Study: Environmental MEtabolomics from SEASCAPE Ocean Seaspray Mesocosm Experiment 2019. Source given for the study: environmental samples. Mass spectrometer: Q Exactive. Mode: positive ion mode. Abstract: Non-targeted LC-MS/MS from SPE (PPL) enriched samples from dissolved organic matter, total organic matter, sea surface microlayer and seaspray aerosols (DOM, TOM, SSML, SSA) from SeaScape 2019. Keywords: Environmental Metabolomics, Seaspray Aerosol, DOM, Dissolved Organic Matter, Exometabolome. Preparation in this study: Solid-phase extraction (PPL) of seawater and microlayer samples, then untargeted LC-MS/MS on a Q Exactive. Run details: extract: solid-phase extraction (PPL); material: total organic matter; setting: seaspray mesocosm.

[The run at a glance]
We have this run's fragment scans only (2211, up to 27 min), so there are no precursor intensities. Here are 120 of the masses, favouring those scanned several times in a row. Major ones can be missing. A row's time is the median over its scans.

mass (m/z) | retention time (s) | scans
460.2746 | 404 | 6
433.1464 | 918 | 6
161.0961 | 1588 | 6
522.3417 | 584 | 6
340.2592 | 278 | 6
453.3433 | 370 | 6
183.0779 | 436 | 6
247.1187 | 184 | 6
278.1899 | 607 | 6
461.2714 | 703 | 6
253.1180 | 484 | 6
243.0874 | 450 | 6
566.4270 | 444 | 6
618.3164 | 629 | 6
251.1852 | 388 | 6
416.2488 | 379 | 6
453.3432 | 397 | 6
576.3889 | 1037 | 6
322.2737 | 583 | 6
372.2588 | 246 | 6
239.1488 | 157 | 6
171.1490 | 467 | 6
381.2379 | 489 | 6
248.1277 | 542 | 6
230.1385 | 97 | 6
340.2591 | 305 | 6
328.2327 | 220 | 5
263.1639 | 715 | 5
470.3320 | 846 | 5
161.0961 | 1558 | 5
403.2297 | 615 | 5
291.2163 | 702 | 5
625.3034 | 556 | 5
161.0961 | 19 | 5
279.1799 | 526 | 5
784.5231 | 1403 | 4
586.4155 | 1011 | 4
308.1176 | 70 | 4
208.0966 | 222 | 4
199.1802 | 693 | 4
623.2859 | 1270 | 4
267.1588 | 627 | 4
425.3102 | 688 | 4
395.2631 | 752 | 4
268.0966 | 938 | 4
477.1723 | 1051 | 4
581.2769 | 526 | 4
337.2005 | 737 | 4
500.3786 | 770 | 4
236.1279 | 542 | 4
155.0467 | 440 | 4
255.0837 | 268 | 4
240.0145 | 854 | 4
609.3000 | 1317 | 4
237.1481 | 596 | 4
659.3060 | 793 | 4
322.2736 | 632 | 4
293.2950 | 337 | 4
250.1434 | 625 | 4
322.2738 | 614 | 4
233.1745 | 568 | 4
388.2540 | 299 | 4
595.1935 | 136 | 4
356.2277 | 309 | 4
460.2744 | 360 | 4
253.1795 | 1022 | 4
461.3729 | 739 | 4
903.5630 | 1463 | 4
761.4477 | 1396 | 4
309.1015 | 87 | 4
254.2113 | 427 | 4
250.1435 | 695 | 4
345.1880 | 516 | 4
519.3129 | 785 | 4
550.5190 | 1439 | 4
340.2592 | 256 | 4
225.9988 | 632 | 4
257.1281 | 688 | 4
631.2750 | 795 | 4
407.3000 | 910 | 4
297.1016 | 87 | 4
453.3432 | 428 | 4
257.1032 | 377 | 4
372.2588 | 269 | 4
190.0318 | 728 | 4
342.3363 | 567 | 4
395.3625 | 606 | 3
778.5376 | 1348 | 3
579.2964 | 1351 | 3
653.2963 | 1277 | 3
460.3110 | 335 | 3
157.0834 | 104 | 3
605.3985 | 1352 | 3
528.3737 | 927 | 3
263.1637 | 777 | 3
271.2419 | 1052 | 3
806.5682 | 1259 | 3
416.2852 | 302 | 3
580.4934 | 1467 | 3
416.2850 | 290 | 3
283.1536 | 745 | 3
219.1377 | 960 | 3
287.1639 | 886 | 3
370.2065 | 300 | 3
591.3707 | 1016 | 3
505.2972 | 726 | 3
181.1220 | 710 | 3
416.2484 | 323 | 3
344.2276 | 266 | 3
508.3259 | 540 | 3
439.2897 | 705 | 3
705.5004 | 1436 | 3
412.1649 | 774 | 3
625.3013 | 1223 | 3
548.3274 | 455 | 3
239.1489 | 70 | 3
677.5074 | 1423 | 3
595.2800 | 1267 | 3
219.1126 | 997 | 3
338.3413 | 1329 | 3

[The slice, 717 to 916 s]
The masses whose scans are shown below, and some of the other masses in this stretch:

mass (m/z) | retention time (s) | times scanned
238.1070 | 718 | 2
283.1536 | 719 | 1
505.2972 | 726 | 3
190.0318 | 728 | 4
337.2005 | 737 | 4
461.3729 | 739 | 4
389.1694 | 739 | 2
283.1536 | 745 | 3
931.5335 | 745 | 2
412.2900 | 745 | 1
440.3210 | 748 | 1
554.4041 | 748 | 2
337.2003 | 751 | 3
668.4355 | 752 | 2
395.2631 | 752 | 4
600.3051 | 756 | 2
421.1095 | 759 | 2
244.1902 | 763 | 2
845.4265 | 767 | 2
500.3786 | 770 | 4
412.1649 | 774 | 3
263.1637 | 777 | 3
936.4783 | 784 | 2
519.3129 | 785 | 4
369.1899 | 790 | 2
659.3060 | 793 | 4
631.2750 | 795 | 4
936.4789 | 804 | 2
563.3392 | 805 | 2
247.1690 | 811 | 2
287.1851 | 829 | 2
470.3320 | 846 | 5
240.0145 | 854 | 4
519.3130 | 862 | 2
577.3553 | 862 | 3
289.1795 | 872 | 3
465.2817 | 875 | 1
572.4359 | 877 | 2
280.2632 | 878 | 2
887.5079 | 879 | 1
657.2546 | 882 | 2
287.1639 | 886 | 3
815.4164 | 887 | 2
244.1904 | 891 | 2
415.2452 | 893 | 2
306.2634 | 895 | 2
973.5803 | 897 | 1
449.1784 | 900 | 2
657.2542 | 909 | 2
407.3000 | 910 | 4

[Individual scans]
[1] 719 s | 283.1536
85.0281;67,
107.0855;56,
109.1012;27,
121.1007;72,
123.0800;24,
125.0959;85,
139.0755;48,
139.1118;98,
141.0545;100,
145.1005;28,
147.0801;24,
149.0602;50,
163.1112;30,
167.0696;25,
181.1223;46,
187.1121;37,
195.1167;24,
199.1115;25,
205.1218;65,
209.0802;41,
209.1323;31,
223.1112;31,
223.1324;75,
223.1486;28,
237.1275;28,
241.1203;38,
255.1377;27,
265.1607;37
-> C15H23O5+; most likely C15H22O5 as [M+H]+. No structure assigned.
Assigned peaks: m/z 223.1324 C13H19O3+ (loss of C2H4O2); m/z 209.0802 C11H13O4+ (loss of C4H10O); m/z 205.1218 C13H17O2+ (loss of C2H6O3); m/z 199.1115 C14H15O+; m/z 187.1121 C13H15O+; m/z 181.1223 C11H17O2+; m/z 167.0696 C9H11O3+; m/z 163.1112 C11H15O+; m/z 149.0602 C9H9O2+; m/z 147.0801 C10H11O+; m/z 145.1005 C11H13+; m/z 141.0545 C7H9O3+; m/z 139.1118 C9H15O+; m/z 139.0755 C8H11O2+; m/z 125.0959 C8H13O+; m/z 123.0800 C8H11O+; m/z 121.1007 C9H13+; m/z 109.1012 C8H13+; m/z 107.0855 C8H11+; m/z 85.0281 C4H5O2+
Structure candidates for C15H22O5 [M+H]+, most likely first: CC(=O)OC1CC(C)(C)C2(OC(C)=CC2=O)C(C)(O)C1 (in silico): 0.08; CC(=O)OC1CC(=O)C(=O)C(C)=CC(C)(C)C(C)(O)C1: 0.04; none of these: 0.88

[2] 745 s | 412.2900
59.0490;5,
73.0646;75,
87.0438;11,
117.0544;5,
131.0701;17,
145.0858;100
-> Ion formula probably C19H42NO8+.
Assigned peaks: m/z 145.0858 C7H13O3+; m/z 131.0701 C6H11O3+; m/z 117.0544 C5H9O3+; m/z 87.0438 C4H7O2+; m/z 73.0646 C4H9O+; m/z 59.0490 C3H7O+

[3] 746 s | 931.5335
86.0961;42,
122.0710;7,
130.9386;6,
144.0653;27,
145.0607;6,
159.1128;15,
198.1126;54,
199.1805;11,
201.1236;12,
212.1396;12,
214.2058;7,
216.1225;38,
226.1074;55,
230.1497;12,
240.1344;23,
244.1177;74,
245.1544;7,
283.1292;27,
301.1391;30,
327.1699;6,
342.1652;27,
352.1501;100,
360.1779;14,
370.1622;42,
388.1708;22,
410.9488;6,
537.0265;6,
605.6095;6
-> Low-mass fragments fit 159.1128 C7H15N2O2+, 145.0607 C5H9N2O3+, 144.0653 C6H10NO3+, 122.0710 C6H8N3+, 86.0961 C5H12N+. No formula scored well. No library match.

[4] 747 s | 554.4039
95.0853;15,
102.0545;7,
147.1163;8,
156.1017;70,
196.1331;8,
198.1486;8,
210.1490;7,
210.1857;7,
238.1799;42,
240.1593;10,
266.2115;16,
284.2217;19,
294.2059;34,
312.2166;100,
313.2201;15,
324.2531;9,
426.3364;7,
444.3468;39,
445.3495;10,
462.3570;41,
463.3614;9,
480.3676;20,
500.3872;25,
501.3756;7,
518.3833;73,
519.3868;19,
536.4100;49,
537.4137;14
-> Ion formula probably C31H56NO7+.
Assigned peaks: m/z 518.3833 C31H52NO5+ (loss of 2 H2O); m/z 480.3676 C28H50NO5+ (loss of C3H6O2); m/z 462.3570 C28H48NO4+ (loss of C3H8O3); m/z 444.3468 C28H46NO3+; m/z 426.3364 C28H44NO2+; m/z 324.2531 C19H34NO3+; m/z 312.2166 C17H30NO4+; m/z 294.2059 C17H28NO3+; m/z 284.2217 C16H30NO3+; m/z 266.2115 C16H28NO2+; m/z 240.1593 C13H22NO3+; m/z 238.1799 C14H24NO2+; m/z 210.1857 C13H24NO+; m/z 210.1490 C12H20NO2+; m/z 198.1486 C11H20NO2+; m/z 196.1331 C11H18NO2+; m/z 156.1017 C8H14NO2+; m/z 147.1163 C11H15+; m/z 102.0545 C4H8NO2+; m/z 95.0853 C7H11+

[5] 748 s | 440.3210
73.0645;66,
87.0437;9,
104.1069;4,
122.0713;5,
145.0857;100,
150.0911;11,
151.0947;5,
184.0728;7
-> C21H46NO8+; most likely C21H42O8 as [M+NH4]+. No structure assigned.
Assigned peaks: m/z 150.0911 C9H12NO+; m/z 145.0857 C7H13O3+; m/z 87.0437 C4H7O2+; m/z 73.0645 C4H9O+

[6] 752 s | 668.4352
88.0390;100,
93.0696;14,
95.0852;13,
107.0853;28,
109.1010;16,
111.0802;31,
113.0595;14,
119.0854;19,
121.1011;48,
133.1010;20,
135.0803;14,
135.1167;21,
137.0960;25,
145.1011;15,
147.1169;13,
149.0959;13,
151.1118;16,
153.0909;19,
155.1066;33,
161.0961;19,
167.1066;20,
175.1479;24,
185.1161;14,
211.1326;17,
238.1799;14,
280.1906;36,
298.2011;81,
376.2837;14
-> Ion formula probably C36H62NO10+.
Assigned peaks: m/z 376.2837 C23H38NO3+; m/z 298.2011 C16H28NO4+; m/z 280.1906 C16H26NO3+; m/z 238.1799 C14H24NO2+; m/z 211.1326 C12H19O3+; m/z 185.1161 C10H17O3+; m/z 175.1479 C13H19+; m/z 167.1066 C10H15O2+; m/z 161.0961 C11H13O+; m/z 155.1066 C9H15O2+; m/z 153.0909 C9H13O2+; m/z 151.1118 C10H15O+; m/z 149.0959 C10H13O+; m/z 147.1169 C11H15+; m/z 145.1011 C11H13+; m/z 137.0960 C9H13O+; m/z 135.1167 C10H15+; m/z 135.0803 C9H11O+; m/z 133.1010 C10H13+; m/z 121.1011 C9H13+; m/z 119.0854 C9H11+; m/z 113.0595 C6H9O2+; m/z 111.0802 C7H11O+; m/z 109.1010 C8H13+; m/z 107.0853 C8H11+; m/z 95.0852 C7H11+; m/z 93.0696 C7H9+; m/z 88.0390 C3H6NO2+

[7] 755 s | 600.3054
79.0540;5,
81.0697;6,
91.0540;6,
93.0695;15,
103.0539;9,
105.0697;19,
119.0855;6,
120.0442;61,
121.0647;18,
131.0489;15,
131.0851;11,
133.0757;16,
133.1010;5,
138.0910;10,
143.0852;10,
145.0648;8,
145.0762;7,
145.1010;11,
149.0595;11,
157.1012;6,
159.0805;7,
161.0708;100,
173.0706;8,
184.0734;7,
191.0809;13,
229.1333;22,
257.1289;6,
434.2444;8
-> Low-mass fragments fit 157.1012 C12H13+, 145.1010 C11H13+, 145.0762 C9H9N2+, 143.0852 C11H11+, 138.0910 C8H12NO+, 133.0757 C8H9N2+, 131.0851 C10H11+, 121.0647 C8H9O+, 119.0855 C9H11+, 105.0697 C8H9+, 103.0539 C8H7+, 93.0695 C7H9+, 91.0540 C7H7+, 81.0697 C6H9+. Tentative formulas, best first: C27H46N5O8S+ 0.09. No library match.

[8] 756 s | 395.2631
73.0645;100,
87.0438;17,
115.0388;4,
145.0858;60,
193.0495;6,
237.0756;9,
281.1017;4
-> Ion formula probably C19H39O8+.
Assigned peaks: m/z 145.0858 C7H13O3+; m/z 115.0388 C5H7O3+; m/z 87.0438 C4H7O2+; m/z 73.0645 C4H9O+

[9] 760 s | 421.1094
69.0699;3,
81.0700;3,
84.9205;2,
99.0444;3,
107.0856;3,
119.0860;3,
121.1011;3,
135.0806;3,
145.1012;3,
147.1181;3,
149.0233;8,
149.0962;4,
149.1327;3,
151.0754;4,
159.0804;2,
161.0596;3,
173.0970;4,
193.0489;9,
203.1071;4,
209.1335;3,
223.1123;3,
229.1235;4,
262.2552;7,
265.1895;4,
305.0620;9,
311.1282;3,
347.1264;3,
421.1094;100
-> C18H22NaO10+; most likely C18H22O10 as [M+Na]+. No structure assigned. This ion alone may not settle the call.
Assigned peaks: m/z 421.1094 C18H22NaO10+ (precursor); m/z 305.0620 C13H14NaO7+; m/z 223.1123 C16H15O+; m/z 203.1071 C13H15O2+; m/z 193.0489 C10H9O4+; m/z 161.0596 C10H9O2+; m/z 159.0804 C11H11O+; m/z 151.0754 C9H11O2+; m/z 149.1327 C11H17+; m/z 149.0962 C10H13O+; m/z 149.0233 C8H5O3+; m/z 145.1012 C11H13+; m/z 135.0806 C9H11O+; m/z 121.1011 C9H13+; m/z 119.0860 C9H11+; m/z 107.0856 C8H11+; m/z 99.0444 C5H7O2+; m/z 81.0700 C6H9+; m/z 69.0699 C5H9+

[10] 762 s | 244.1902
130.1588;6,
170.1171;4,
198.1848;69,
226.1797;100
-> Tentatively 5-(dibutylamino)-5-oxopentanoic acid, CCCCN(CCCC)C(=O)CCCC(=O)O (C13H25NO3, [M+H]+). Class: Fatty Acyls.
Assigned peaks: m/z 226.1797 C13H24NO2+ (loss of H2O); m/z 198.1848 C12H24NO+ (loss of CH2O2); m/z 170.1171 C9H16NO2+ (loss of C4H10O); m/z 130.1588 C8H20N+
Structure candidates for C13H25NO3 [M+H]+, most likely first: 5-(dibutylamino)-5-oxopentanoic acid, CCCCN(CCCC)C(=O)CCCC(=O)O: 0.52; 5-[bis(2-methylpropyl)amino]-5-oxopentanoic acid, CC(C)CN(CC(C)C)C(=O)CCCC(=O)O: 0.05; none of these: 0.43

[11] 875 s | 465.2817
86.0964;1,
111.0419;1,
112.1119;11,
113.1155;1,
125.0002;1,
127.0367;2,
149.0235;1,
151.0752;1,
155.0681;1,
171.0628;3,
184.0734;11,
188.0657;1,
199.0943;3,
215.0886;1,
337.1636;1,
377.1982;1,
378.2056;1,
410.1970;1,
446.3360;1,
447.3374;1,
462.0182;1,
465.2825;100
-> Low-mass fragments fit 151.0752 C9H11O2+, 112.1119 C7H14N+, 86.0964 C5H12N+. No formula scored well. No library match.

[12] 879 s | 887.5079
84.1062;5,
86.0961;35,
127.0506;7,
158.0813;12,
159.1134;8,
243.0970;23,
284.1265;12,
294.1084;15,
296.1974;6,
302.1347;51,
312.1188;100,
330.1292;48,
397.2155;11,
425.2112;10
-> Low-mass fragments fit 158.0813 C7H12NO3+, 86.0961 C5H12N+. No formula scored well. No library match.

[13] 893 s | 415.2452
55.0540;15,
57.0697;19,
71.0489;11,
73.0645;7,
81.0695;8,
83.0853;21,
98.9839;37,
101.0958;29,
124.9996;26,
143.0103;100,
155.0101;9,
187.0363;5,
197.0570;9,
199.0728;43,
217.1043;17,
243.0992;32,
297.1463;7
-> C18H40O8P+; most likely C18H39O8P as [M+H]+. No structure assigned. Class: Organic phosphoric acids and derivatives.
Assigned peaks: m/z 297.1463 C12H26O6P+; m/z 243.0992 C8H20O6P+; m/z 199.0728 C6H16O5P+; m/z 197.0570 C6H14O5P+; m/z 187.0363 C4H12O6P+; m/z 155.0101 C3H8O5P+; m/z 143.0103 C2H8O5P+; m/z 124.9996 C2H6O4P+; m/z 101.0958 C6H13O+; m/z 98.9839 H4O4P+; m/z 83.0853 C6H11+; m/z 81.0695 C6H9+; m/z 73.0645 C4H9O+; m/z 71.0489 C4H7O+; m/z 57.0697 C4H9+; m/z 55.0540 C4H7+

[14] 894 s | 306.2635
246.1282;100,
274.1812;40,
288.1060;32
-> Ion formula probably C16H36NO4+. A better scan would help confirm this.

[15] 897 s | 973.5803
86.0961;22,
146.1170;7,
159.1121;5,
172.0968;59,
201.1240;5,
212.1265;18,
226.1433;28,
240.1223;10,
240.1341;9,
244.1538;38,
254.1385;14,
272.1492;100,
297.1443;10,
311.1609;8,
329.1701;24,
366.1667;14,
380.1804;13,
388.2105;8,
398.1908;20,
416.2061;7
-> Low-mass fragments fit 172.0968 C8H14NO3+, 146.1170 C7H16NO2+, 86.0961 C5H12N+. No formula scored well. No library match.

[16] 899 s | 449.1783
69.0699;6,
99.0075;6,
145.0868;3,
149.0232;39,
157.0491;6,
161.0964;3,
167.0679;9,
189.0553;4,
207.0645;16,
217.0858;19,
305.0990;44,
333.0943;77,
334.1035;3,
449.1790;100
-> C21H30NaO9+; most likely C21H30O9 as [M+Na]+. No structure assigned. Class: Benzene and substituted derivatives. A better scan would help confirm this.
Assigned peaks: m/z 449.1790 C21H30NaO9+ (precursor); m/z 333.0943 C15H18NaO7+; m/z 305.0990 C14H18NaO6+; m/z 217.0858 C13H13O3+; m/z 207.0645 C11H11O4+; m/z 189.0553 C11H9O3+; m/z 167.0679 C7H12NaO3+; m/z 161.0964 C11H13O+; m/z 157.0491 C7H9O4+; m/z 149.0232 C8H5O3+; m/z 145.0868 C7H13O3+; m/z 99.0075 C4H3O3+; m/z 69.0699 C5H9+

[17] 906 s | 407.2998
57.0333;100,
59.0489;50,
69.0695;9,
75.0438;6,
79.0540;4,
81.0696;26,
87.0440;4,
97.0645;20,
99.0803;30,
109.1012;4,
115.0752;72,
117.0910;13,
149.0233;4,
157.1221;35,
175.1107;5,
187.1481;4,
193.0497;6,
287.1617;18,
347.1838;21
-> Tentatively C=CCOCC(C)OCC(C)OCC(C)OCC(C)OCC(C)OCC(C)O (C21H42O7, [M+H]+). Class: Organooxygen compounds.
Assigned peaks: m/z 187.1481 C14H19+; m/z 175.1107 C12H15O+; m/z 157.1221 C9H17O2+; m/z 117.0910 C6H13O2+; m/z 115.0752 C6H11O2+; m/z 109.1012 C8H13+; m/z 99.0803 C6H11O+; m/z 97.0645 C6H9O+; m/z 87.0440 C4H7O2+; m/z 81.0696 C6H9+; m/z 79.0540 C6H7+; m/z 75.0438 C3H7O2+; m/z 69.0695 C5H9+; m/z 59.0489 C3H7O+; m/z 57.0333 C3H5O+
Structure candidates for C21H42O7 [M+H]+, most likely first: C=CCOCC(C)OCC(C)OCC(C)OCC(C)OCC(C)OCC(C)O: 0.54; none of these: 0.46

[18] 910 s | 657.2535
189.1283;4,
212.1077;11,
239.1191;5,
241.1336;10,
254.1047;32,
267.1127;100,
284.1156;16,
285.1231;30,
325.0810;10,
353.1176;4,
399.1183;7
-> Ion formula probably C35H37N4O9+. Class: Tetrapyrroles and derivatives.
Assigned peaks: m/z 399.1183 C20H19N2O7+; m/z 353.1176 C24H17O3+; m/z 325.0810 C17H13N2O5+; m/z 285.1231 C16H17N2O3+; m/z 284.1156 C16H16N2O3+•; m/z 267.1127 C16H15N2O2+; m/z 254.1047 C15H14N2O2+•; m/z 241.1336 C15H17N2O+; m/z 212.1077 C14H14NO+

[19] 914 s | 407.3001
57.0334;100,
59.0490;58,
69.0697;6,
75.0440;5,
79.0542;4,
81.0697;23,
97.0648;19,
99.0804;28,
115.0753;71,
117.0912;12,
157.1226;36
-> Tentatively C=CCOCC(C)OCC(C)OCC(C)OCC(C)OCC(C)OCC(C)O (C21H42O7, [M+H]+). Class: Organooxygen compounds.
Assigned peaks: m/z 157.1226 C9H17O2+; m/z 117.0912 C6H13O2+; m/z 115.0753 C6H11O2+; m/z 99.0804 C6H11O+; m/z 97.0648 C6H9O+; m/z 81.0697 C6H9+; m/z 79.0542 C6H7+; m/z 75.0440 C3H7O2+; m/z 69.0697 C5H9+; m/z 59.0490 C3H7O+; m/z 57.0334 C3H5O+
Structure candidates for C21H42O7 [M+H]+, most likely first: C=CCOCC(C)OCC(C)OCC(C)OCC(C)OCC(C)OCC(C)O: 0.55; none of these: 0.45

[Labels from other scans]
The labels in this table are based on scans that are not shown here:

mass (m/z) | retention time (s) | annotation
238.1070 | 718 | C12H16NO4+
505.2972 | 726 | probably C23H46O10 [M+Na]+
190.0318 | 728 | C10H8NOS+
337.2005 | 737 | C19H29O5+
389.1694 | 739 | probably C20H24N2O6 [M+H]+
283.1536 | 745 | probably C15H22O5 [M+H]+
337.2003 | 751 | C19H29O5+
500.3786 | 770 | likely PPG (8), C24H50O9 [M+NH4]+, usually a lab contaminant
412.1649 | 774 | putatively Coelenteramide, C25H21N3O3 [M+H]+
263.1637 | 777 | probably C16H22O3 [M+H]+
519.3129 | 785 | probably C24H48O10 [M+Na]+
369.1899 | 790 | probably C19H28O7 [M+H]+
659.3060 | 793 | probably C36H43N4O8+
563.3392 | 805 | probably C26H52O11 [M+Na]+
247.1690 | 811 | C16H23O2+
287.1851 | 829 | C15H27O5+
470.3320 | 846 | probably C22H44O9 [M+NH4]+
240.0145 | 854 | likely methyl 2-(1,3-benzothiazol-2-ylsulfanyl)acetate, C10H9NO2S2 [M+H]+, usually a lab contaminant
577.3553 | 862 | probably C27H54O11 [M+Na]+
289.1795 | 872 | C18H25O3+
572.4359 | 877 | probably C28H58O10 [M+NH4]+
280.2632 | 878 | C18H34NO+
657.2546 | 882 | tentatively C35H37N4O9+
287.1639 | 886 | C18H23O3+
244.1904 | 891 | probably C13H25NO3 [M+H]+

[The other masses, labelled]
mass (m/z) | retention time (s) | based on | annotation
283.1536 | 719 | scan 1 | probably C15H22O5 [M+H]+
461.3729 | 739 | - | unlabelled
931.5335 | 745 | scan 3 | unlabelled
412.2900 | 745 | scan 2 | tentatively C19H42NO8+
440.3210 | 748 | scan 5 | probably C21H42O8 [M+NH4]+
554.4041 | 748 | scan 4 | tentatively C31H56NO7+
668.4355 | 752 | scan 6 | tentatively C36H62NO10+
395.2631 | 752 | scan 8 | tentatively C19H39O8+
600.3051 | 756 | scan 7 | unlabelled
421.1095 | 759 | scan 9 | probably C18H22O10 [M+Na]+
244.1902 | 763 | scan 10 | tentatively 5-(dibutylamino)-5-oxopentanoic acid, C13H25NO3 [M+H]+
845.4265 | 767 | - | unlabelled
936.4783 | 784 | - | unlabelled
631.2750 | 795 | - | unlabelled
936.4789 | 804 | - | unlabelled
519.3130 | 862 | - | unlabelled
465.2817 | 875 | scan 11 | unlabelled
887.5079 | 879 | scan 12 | unlabelled
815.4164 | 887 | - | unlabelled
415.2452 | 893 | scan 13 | probably C18H39O8P [M+H]+
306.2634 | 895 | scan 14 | tentatively C16H36NO4+
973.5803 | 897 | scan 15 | unlabelled
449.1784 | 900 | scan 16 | probably C21H30O9 [M+Na]+
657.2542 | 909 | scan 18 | tentatively C35H37N4O9+
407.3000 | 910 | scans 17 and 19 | tentatively C=CCOCC(C)OCC(C)OCC(C)OCC(C)OCC(C)OCC(C)O, C21H42O7 [M+H]+, usually a lab contaminant